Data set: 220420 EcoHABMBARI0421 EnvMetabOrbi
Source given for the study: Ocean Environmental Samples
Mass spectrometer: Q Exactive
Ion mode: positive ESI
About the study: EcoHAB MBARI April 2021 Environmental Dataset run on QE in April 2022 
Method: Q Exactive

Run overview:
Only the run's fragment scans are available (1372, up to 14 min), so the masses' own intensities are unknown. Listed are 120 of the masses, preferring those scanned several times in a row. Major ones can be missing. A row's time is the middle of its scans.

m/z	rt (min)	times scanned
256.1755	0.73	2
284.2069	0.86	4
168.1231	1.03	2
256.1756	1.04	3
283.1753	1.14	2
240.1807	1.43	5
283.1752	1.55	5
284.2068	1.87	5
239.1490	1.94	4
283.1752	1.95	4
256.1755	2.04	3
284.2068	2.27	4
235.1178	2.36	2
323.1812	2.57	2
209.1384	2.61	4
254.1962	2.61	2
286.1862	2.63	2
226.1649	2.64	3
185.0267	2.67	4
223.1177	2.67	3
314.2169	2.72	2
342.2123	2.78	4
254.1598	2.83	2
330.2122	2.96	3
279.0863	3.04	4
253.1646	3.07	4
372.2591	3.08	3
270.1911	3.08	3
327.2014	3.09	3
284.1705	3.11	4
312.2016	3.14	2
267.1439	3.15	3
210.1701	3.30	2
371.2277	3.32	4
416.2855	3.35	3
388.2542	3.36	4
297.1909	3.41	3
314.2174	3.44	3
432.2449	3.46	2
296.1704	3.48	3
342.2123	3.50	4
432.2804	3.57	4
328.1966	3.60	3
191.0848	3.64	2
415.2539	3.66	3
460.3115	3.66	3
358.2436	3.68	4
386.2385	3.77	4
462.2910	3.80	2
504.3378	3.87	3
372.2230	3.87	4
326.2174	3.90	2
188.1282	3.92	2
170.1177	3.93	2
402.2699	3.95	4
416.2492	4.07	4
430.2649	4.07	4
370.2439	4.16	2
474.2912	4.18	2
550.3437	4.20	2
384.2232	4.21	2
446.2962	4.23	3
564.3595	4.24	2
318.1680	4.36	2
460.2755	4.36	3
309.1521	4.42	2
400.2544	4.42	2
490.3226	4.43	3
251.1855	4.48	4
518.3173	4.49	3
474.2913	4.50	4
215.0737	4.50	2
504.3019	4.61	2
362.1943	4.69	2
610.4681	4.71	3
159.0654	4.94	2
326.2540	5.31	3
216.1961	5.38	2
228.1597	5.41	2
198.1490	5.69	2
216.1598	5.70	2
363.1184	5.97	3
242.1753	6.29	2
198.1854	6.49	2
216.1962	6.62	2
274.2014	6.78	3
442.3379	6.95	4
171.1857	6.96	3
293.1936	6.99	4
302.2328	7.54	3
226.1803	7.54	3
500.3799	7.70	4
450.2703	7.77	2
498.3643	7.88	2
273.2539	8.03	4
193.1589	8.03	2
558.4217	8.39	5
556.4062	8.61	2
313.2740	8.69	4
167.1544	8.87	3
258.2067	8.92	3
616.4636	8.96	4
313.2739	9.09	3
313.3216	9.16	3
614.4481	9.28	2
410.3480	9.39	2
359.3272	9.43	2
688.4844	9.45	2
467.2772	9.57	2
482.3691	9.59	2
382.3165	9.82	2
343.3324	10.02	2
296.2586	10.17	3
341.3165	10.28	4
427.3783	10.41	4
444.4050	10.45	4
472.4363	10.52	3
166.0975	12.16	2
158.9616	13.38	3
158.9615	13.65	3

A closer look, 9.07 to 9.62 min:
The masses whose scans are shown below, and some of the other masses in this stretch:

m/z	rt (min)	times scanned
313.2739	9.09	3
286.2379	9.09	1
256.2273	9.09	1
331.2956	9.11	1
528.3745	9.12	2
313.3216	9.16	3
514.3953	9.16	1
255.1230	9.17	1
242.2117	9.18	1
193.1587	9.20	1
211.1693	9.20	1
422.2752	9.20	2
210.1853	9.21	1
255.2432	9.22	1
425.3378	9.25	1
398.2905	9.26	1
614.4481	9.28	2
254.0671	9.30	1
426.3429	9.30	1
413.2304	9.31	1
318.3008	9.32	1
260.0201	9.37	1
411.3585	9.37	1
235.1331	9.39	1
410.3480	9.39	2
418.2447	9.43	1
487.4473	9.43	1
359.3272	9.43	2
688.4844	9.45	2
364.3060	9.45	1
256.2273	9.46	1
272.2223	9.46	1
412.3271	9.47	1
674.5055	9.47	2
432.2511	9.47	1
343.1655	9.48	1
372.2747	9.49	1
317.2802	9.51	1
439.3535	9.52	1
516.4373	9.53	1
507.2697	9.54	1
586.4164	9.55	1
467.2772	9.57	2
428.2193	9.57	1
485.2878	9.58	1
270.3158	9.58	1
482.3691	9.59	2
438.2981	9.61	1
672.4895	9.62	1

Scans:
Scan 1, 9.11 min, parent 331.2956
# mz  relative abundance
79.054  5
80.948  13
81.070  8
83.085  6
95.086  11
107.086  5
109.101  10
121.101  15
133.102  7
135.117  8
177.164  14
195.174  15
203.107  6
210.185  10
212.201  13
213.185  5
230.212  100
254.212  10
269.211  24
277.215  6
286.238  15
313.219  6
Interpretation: Precursor loses C2H7N to 286.238. Low-mass fragments fit 121.101 C9H13+, 109.101 C8H13+, 107.086 C8H11+, 95.086 C7H11+, 83.085 C6H11+, 81.070 C6H9+, 79.054 C6H7+. Formula candidates: C18H39N2O3+ 0.31. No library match.

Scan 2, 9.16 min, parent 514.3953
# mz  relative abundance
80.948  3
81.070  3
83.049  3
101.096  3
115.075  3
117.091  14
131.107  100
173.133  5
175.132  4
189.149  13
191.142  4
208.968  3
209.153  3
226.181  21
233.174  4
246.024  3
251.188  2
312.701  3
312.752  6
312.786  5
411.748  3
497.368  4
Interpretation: Composition C25H56NO9+; not identified further.
Assigned peaks: 117.091 = C6H13O2+; 131.107 = C7H15O2+; 173.133 = C13H17+; 189.149 = C10H21O3+; 226.181 = C13H24NO2+; 233.174 = C12H25O4+

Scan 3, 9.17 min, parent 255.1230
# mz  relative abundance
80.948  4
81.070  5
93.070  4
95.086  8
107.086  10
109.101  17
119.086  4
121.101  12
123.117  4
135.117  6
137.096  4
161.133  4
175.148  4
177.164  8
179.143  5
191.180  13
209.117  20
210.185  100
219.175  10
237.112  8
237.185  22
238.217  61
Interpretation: Best ion formula, uncertain: C13H19O5+. The call may need more than this one scan.

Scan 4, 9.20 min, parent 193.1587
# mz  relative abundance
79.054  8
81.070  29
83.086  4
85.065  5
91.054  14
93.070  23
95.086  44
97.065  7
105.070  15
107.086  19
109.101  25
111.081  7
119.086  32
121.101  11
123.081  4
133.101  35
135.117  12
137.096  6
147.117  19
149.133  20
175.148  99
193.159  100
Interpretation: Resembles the [M+H-2H2O]+ spectrum of 12-Hydroxy lauric acid (O=C(O)CCCCCCCCCCCO, m/z 181.1587); the precursor differs by +C. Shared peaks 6, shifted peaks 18. That gives C13H21O+. The link is tentative.
Assigned peaks: 79.054 = C6H7+ (loss of C7H14O); 81.070 = C6H9+ (loss of C7H12O); 83.086 = C6H11+ (loss of C7H10O); 85.065 = C5H9O+ (loss of C8H12); 91.054 = C7H7+ (loss of C6H14O); 93.070 = C7H9+ (loss of C6H12O); 95.086 = C7H11+ (loss of C6H10O); 97.065 = C6H9O+ (loss of C7H12); 105.070 = C8H9+ (loss of C5H12O); 107.086 = C8H11+ (loss of C5H10O); 109.101 = C8H13+ (loss of C5H8O); 111.081 = C7H11O+ (loss of C6H10); 119.086 = C9H11+ (loss of C4H10O); 121.101 = C9H13+ (loss of C4H8O); 123.081 = C8H11O+ (loss of C5H10); 133.101 = C10H13+ (loss of C3H8O); 135.117 = C10H15+ (loss of C3H6O); 137.096 = C9H13O+ (loss of C4H8); 147.117 = C11H15+ (loss of C2H6O); 149.133 = C11H17+ (loss of C2H4O); 175.148 = C13H19+ (loss of H2O); 193.159 = C13H21O+ (precursor)

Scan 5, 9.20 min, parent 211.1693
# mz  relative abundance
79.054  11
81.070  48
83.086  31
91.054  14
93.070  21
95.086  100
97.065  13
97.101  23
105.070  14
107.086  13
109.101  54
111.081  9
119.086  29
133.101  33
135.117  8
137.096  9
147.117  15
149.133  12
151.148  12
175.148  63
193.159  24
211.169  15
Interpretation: Likely the lipid FA 13:1;O (C13H24O3, [M+H-H2O]+).
Assigned peaks: 79.054 = C6H7+ (loss of C7H16O2); 81.070 = C6H9+ (loss of C7H14O2); 83.086 = C6H11+ (loss of C7H12O2); 91.054 = C7H7+; 93.070 = C7H9+ (loss of C6H14O2); 95.086 = C7H11+ (loss of C6H12O2); 97.065 = C6H9O+ (loss of C7H14O); 97.101 = C7H13+ (loss of C6H10O2); 105.070 = C8H9+; 107.086 = C8H11+ (loss of C5H12O2); 109.101 = C8H13+ (loss of C5H10O2); 111.081 = C7H11O+ (loss of C6H12O); 133.101 = C10H13+; 135.117 = C10H15+ (loss of C3H8O2); 137.096 = C9H13O+ (loss of C4H10O); 147.117 = C11H15+; 149.133 = C11H17+ (loss of C2H6O2); 151.148 = C11H19+ (loss of C2H4O2); 175.148 = C13H19+ (loss of 2 H2O); 193.159 = C13H21O+ (loss of H2O); 211.169 = C13H23O2+ (precursor)

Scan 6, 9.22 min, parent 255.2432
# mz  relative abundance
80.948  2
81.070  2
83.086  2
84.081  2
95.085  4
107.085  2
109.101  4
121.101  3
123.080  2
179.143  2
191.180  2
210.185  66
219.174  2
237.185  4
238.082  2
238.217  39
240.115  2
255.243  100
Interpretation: Composition C15H31N2O+; not identified further.
Assigned peaks: 95.085 = C7H11+ (loss of C8H20N2O); 109.101 = C8H13+ (loss of C7H18N2O); 121.101 = C9H13+; 210.185 = C13H24NO+ (loss of C2H7N); 238.217 = C15H28NO+ (loss of NH3); 255.243 = C15H31N2O+ (precursor)

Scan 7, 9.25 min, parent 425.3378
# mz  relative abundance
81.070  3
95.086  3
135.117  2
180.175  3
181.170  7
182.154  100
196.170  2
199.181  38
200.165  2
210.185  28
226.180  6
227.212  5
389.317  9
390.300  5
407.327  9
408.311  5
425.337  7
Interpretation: Composition C24H45N2O4+; not identified further.
Assigned peaks: 181.170 = C11H21N2+; 182.154 = C11H20NO+; 199.181 = C11H23N2O+; 210.185 = C13H24NO+; 226.180 = C13H24NO2+ (loss of C11H21NO2); 227.212 = C13H27N2O+ (loss of C11H18O3); 389.317 = C24H41N2O2+ (loss of 2 H2O); 390.300 = C24H40NO3+ (loss of H2O + NH3); 407.327 = C24H43N2O3+ (loss of H2O); 408.311 = C24H42NO4+ (loss of NH3); 425.337 = C24H45N2O4+ (precursor)

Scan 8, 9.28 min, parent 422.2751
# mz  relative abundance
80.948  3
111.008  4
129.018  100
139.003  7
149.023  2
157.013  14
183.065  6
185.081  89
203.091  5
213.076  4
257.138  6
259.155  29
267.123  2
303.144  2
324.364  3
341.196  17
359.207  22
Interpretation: Ion C20H40NO8+, likely [M+NH4]+ of C20H36O8; structure open. Class: Carboxylic acids and derivatives.
Assigned peaks: 129.018 = C5H5O4+; 157.013 = C6H5O5+; 183.065 = C9H11O4+; 185.081 = C9H13O4+; 203.091 = C9H15O5+; 213.076 = C10H13O5+; 259.155 = C13H23O5+ (loss of C7H17NO3); 341.196 = C18H29O6+; 359.207 = C18H31O7+

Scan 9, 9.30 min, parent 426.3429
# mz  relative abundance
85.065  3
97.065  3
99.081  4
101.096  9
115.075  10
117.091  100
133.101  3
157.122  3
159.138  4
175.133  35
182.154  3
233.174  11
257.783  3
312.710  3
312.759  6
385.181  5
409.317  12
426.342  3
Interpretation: Ion C21H48NO7+, likely [M+NH4]+ of C21H44O7; structure open.
Structure candidates for C21H44O7 [M+NH4]+, most likely first: CC(O)COC(C)COC(C)COC(C)COC(C)COC(C)COC(C)C (in silico) 0.14; CC(C)OC(C)COC(C)COC(C)COC(C)COC(C)COC(C)CO 0.06; CCCOCC(C)OCC(C)OCC(C)OCC(C)OCC(C)OCC(C)O (in silico) 0.05; CCCOC(C)COC(C)COC(C)COC(C)COC(C)COC(C)CO (in silico) 0.03; none of these 0.72
Assigned peaks: 101.096 = C6H13O+; 115.075 = C6H11O2+; 117.091 = C6H13O2+; 159.138 = C9H19O2+; 175.133 = C9H19O3+; 233.174 = C12H25O4+; 409.317 = C21H45O7+ (loss of NH3); 426.342 = C21H48NO7+ (precursor)

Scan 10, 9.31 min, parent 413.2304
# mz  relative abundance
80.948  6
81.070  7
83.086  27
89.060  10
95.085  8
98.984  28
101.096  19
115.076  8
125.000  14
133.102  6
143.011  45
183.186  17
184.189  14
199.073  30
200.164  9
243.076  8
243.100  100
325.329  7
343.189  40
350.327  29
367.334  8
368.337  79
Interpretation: Ion C18H38O8P+, likely [M+H]+ of C18H37O8P; structure open.
Assigned peaks: 81.070 = C6H9+; 83.086 = C6H11+; 89.060 = C4H9O2+; 95.085 = C7H11+; 98.984 = H4O4P+; 101.096 = C6H13O+; 115.076 = C6H11O2+; 125.000 = C2H6O4P+; 133.102 = C10H13+; 143.011 = C2H8O5P+; 199.073 = C6H16O5P+; 243.100 = C8H20O6P+ (loss of C10H18O2); 343.189 = C14H32O7P+ (loss of C4H6O)

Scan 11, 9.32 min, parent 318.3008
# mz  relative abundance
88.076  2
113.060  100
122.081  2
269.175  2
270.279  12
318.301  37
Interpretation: Composition C18H40NO3+; not identified further.
Assigned peaks: 113.060 = C6H9O2+; 270.279 = C17H36NO+ (loss of CH4O2); 318.301 = C18H40NO3+ (precursor)

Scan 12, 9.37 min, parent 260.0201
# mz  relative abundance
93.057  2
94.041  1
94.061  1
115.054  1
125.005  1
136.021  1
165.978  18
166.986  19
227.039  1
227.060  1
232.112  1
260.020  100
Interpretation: Ion C13H10NOS2+, likely [M+H]+ of C13H9NOS2; structure open.
Structure candidates for C13H9NOS2 [M+H]+, most likely first: 4-(1,3-benzothiazol-2-ylsulfanyl)phenol, Oc1ccc(Sc2nc3ccccc3s2)cc1 0.31; 2-(1,3-benzothiazol-2-ylsulfanyl)phenol, Oc1ccccc1Sc1nc2ccccc2s1 0.05; none of these 0.64
Assigned peaks: 165.978 = C7H4NS2+ (loss of C6H6O); 166.986 = C7H5NS2+•; 260.020 = C13H10NOS2+ (precursor)

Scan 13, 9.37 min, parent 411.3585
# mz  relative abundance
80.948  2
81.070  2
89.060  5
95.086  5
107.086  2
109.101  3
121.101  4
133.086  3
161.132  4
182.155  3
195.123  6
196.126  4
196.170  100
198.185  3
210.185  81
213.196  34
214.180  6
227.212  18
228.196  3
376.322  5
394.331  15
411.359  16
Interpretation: Composition C24H47N2O3+; not identified further.
Assigned peaks: 95.086 = C7H11+; 196.170 = C12H22NO+; 210.185 = C13H24NO+; 213.196 = C12H25N2O+ (loss of C12H22O2); 214.180 = C12H24NO2+ (loss of C12H23NO); 227.212 = C13H27N2O+ (loss of C11H20O2); 376.322 = C24H42NO2+ (loss of H2O + NH3); 394.331 = C24H44NO3+ (loss of NH3); 411.359 = C24H47N2O3+ (precursor)

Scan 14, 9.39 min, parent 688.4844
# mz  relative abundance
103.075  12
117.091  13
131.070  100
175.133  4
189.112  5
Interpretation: Ion C33H70NO13+, likely [M+NH4]+ of C33H66O13; structure open.
Structure candidates for C33H66O13 [M+NH4]+, most likely first: CC(O)COC(C)COC(C)COC(C)COC(C)COC(C)COC(C)COC(C)COC(C)COC(C)COC(C)C(=O)O (in silico) 0.12; CC(O)COC(C)COC(C)COC(C)COC(C)COC(C)COC(C)COC(C)COC(C)COC(C)COCCC(=O)O 0.06; none of these 0.82
Assigned peaks: 103.075 = C5H11O2+; 117.091 = C6H13O2+; 131.070 = C6H11O3+; 175.133 = C9H19O3+; 189.112 = C9H17O4+

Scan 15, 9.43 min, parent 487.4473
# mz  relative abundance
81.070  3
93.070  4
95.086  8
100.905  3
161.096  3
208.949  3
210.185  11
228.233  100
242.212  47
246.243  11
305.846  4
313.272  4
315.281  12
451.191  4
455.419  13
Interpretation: Formula candidates: C28H59N2O4+ 0.78. Under C28H59N2O4+: assigned ions: 246.243 C14H32NO2+, 242.212 C14H28NO2+, 228.233 C14H30NO+, 210.185 C13H24NO+, 95.086 C7H11+, 93.070 C7H9+. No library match.

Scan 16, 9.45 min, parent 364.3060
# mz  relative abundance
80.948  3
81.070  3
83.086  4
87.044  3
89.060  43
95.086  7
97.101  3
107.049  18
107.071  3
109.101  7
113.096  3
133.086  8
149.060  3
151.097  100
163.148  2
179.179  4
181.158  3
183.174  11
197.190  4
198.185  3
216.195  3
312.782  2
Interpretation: Ion C19H42NO5+, likely [M+NH4]+ of C19H38O5; structure open.
Assigned peaks: 83.086 = C6H11+; 95.086 = C7H11+; 107.049 = C7H7O+; 109.101 = C8H13+; 151.097 = C6H15O4+; 179.179 = C13H23+; 183.174 = C12H23O+; 197.190 = C13H25O+

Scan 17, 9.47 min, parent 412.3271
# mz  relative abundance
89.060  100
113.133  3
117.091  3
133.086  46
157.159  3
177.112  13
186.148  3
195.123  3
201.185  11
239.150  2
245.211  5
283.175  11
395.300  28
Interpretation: Ion C20H46NO7+, likely [M+NH4]+ of C20H42O7; structure open.
Structure candidates for C20H42O7 [M+NH4]+, most likely first: CCCCCCCCOCCOCCOCCOCCOCCOCCO 0.38; CCCCC(CC)COCCOCCOCCOCCOCCOCCO 0.04; none of these 0.58
Assigned peaks: 89.060 = C4H9O2+; 133.086 = C6H13O3+; 177.112 = C8H17O4+; 201.185 = C12H25O2+; 283.175 = C12H27O7+ (loss of C8H19N); 395.300 = C20H43O7+ (loss of NH3)

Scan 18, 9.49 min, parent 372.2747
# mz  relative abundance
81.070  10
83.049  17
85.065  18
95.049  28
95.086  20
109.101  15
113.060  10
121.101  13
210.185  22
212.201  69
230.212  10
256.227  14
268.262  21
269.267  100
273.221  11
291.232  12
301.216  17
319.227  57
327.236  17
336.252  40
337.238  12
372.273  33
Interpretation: Composition C20H38NO5+; not identified further.
Assigned peaks: 81.070 = C6H9+; 83.049 = C5H7O+; 85.065 = C5H9O+; 95.049 = C6H7O+; 95.086 = C7H11+; 109.101 = C8H13+; 113.060 = C6H9O2+; 121.101 = C9H13+; 210.185 = C13H24NO+ (loss of C7H14O4); 212.201 = C13H26NO+ (loss of C7H12O4); 230.212 = C13H28NO2+ (loss of C7H10O3); 256.227 = C15H30NO2+ (loss of C5H8O3); 273.221 = C19H29O+; 291.232 = C19H31O2+; 301.216 = C20H29O2+; 319.227 = C20H31O3+ (loss of 2 H2O + NH3); 337.238 = C20H33O4+ (loss of H2O + NH3); 372.273 = C20H38NO5+ (precursor)

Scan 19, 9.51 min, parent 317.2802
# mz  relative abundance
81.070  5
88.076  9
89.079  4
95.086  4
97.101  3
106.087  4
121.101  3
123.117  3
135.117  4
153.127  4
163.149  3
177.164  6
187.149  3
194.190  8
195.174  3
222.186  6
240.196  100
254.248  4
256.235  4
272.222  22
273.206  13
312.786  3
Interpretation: Precursor loses C2H7N to 272.222. Low-mass fragments fit 88.076 C4H10NO+. Formula candidates: C17H37N2O3+ 0.40. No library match.

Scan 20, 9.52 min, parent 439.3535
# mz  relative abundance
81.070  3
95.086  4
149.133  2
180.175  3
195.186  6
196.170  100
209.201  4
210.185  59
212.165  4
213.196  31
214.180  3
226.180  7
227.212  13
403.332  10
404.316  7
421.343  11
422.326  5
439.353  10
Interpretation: Composition C25H47N2O4+; not identified further.
Assigned peaks: 195.186 = C12H23N2+; 196.170 = C12H22NO+; 209.201 = C13H25N2+; 210.185 = C13H24NO+; 213.196 = C12H25N2O+; 226.180 = C13H24NO2+; 227.212 = C13H27N2O+; 403.332 = C25H43N2O2+ (loss of 2 H2O); 404.316 = C25H42NO3+ (loss of H2O + NH3); 421.343 = C25H45N2O3+ (loss of H2O); 422.326 = C25H44NO4+ (loss of NH3); 439.353 = C25H47N2O4+ (precursor)

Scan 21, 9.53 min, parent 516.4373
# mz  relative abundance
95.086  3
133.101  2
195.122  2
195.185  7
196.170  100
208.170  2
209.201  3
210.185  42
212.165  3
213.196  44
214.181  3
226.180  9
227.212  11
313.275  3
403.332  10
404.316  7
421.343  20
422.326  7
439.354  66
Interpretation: Formula candidates: C28H58N3O5+ 0.12. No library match.

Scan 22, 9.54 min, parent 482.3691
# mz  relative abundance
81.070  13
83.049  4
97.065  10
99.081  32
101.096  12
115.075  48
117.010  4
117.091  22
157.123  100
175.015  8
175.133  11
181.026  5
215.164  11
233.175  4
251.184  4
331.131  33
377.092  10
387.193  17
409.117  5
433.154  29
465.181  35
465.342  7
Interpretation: Ion C24H52NO8+, likely [M+NH4]+ of C24H48O8; structure open.
Structure candidates for C24H48O8 [M+NH4]+, most likely first: C=CCOCC(C)OCC(C)OCC(C)OCC(C)OCC(C)OCC(C)OCC(C)O (in silico) 0.16; 1,5,9,13,17,21,25,29-octaoxacyclodotriacontane, C1COCCCOCCCOCCCOCCCOCCCOCCCOCCCOC1 0.05; CCC(C)(C)C(=O)OCCCOCCCOCCCOCCCOCCCOCCCO 0.05; none of these 0.74
Assigned peaks: 81.070 = C6H9+; 83.049 = C5H7O+; 97.065 = C6H9O+; 99.081 = C6H11O+; 101.096 = C6H13O+; 115.075 = C6H11O2+; 117.091 = C6H13O2+; 157.123 = C9H17O2+; 175.133 = C9H19O3+; 215.164 = C12H23O3+; 233.175 = C12H25O4+; 465.342 = C24H49O8+ (loss of NH3)

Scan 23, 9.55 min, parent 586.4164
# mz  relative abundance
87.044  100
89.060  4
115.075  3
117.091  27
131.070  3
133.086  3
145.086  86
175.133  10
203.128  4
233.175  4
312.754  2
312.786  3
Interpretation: Ion C28H60NO11+, likely [M+NH4]+ of C28H56O11; structure open.
Assigned peaks: 87.044 = C4H7O2+; 117.091 = C6H13O2+; 145.086 = C7H13O3+; 175.133 = C9H19O3+; 203.128 = C10H19O4+

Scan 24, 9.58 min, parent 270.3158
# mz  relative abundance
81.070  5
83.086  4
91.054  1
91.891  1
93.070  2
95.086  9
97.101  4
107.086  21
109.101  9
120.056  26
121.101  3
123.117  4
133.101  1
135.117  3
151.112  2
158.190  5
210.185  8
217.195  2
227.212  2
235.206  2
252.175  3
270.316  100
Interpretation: Best ion formula, uncertain: C18H40N+. The call may need more than this one scan.

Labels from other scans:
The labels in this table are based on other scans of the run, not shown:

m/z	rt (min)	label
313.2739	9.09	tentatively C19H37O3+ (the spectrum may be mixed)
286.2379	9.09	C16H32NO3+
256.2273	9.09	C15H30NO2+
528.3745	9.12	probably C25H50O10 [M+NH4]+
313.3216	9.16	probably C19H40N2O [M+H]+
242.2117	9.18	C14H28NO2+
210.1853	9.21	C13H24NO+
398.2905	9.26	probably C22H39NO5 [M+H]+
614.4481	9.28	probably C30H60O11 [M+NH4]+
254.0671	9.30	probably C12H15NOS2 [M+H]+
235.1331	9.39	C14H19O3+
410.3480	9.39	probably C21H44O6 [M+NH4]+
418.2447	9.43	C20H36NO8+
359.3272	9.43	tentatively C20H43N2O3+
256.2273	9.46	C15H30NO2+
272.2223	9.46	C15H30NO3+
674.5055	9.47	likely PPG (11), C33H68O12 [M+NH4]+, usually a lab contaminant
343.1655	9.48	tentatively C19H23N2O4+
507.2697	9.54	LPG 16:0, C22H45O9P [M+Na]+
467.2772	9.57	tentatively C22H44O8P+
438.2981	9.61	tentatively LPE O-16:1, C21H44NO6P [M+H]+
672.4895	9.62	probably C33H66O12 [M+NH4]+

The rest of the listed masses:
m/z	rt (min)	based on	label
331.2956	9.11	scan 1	unknown
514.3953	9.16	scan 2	C25H56NO9+
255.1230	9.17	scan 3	tentatively C13H19O5+
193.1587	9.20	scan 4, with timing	probably [M+H-2H2O]+ of the molecule that gives 211.1693 (likely FA 13:1;O)
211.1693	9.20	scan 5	likely FA 13:1;O, C13H24O3 [M+H-H2O]+
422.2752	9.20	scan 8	probably C20H36O8 [M+NH4]+
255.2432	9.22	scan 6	C15H31N2O+
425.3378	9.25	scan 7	C24H45N2O4+
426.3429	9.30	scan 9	probably C21H44O7 [M+NH4]+
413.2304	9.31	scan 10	probably C18H37O8P [M+H]+
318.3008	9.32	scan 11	C18H40NO3+
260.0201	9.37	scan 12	probably C13H9NOS2 [M+H]+
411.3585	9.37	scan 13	C24H47N2O3+
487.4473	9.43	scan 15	unknown
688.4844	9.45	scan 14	probably C33H66O13 [M+NH4]+
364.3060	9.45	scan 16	probably C19H38O5 [M+NH4]+
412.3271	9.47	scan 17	probably C20H42O7 [M+NH4]+
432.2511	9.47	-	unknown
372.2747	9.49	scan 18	C20H38NO5+
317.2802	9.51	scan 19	unknown
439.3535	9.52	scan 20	C25H47N2O4+
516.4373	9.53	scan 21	unknown
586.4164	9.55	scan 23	probably C28H56O11 [M+NH4]+
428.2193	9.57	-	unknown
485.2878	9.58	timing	probably [M+H]+ of the molecule that gives 507.2697 (LPG 16:0)
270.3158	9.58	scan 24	tentatively C18H40N+
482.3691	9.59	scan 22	probably C24H48O8 [M+NH4]+

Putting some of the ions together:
- At 9.20 min, 2 masses probably come from one molecule, likely FA 13:1;O (C13H24O3): 211.1693 [M+H-H2O]+ and 193.1587 [M+H-2H2O]+.
- At 9.54 min, 2 masses probably come from one molecule, LPG 16:0 (C22H45O9P): 507.2697 [M+Na]+ and 485.2878 [M+H]+.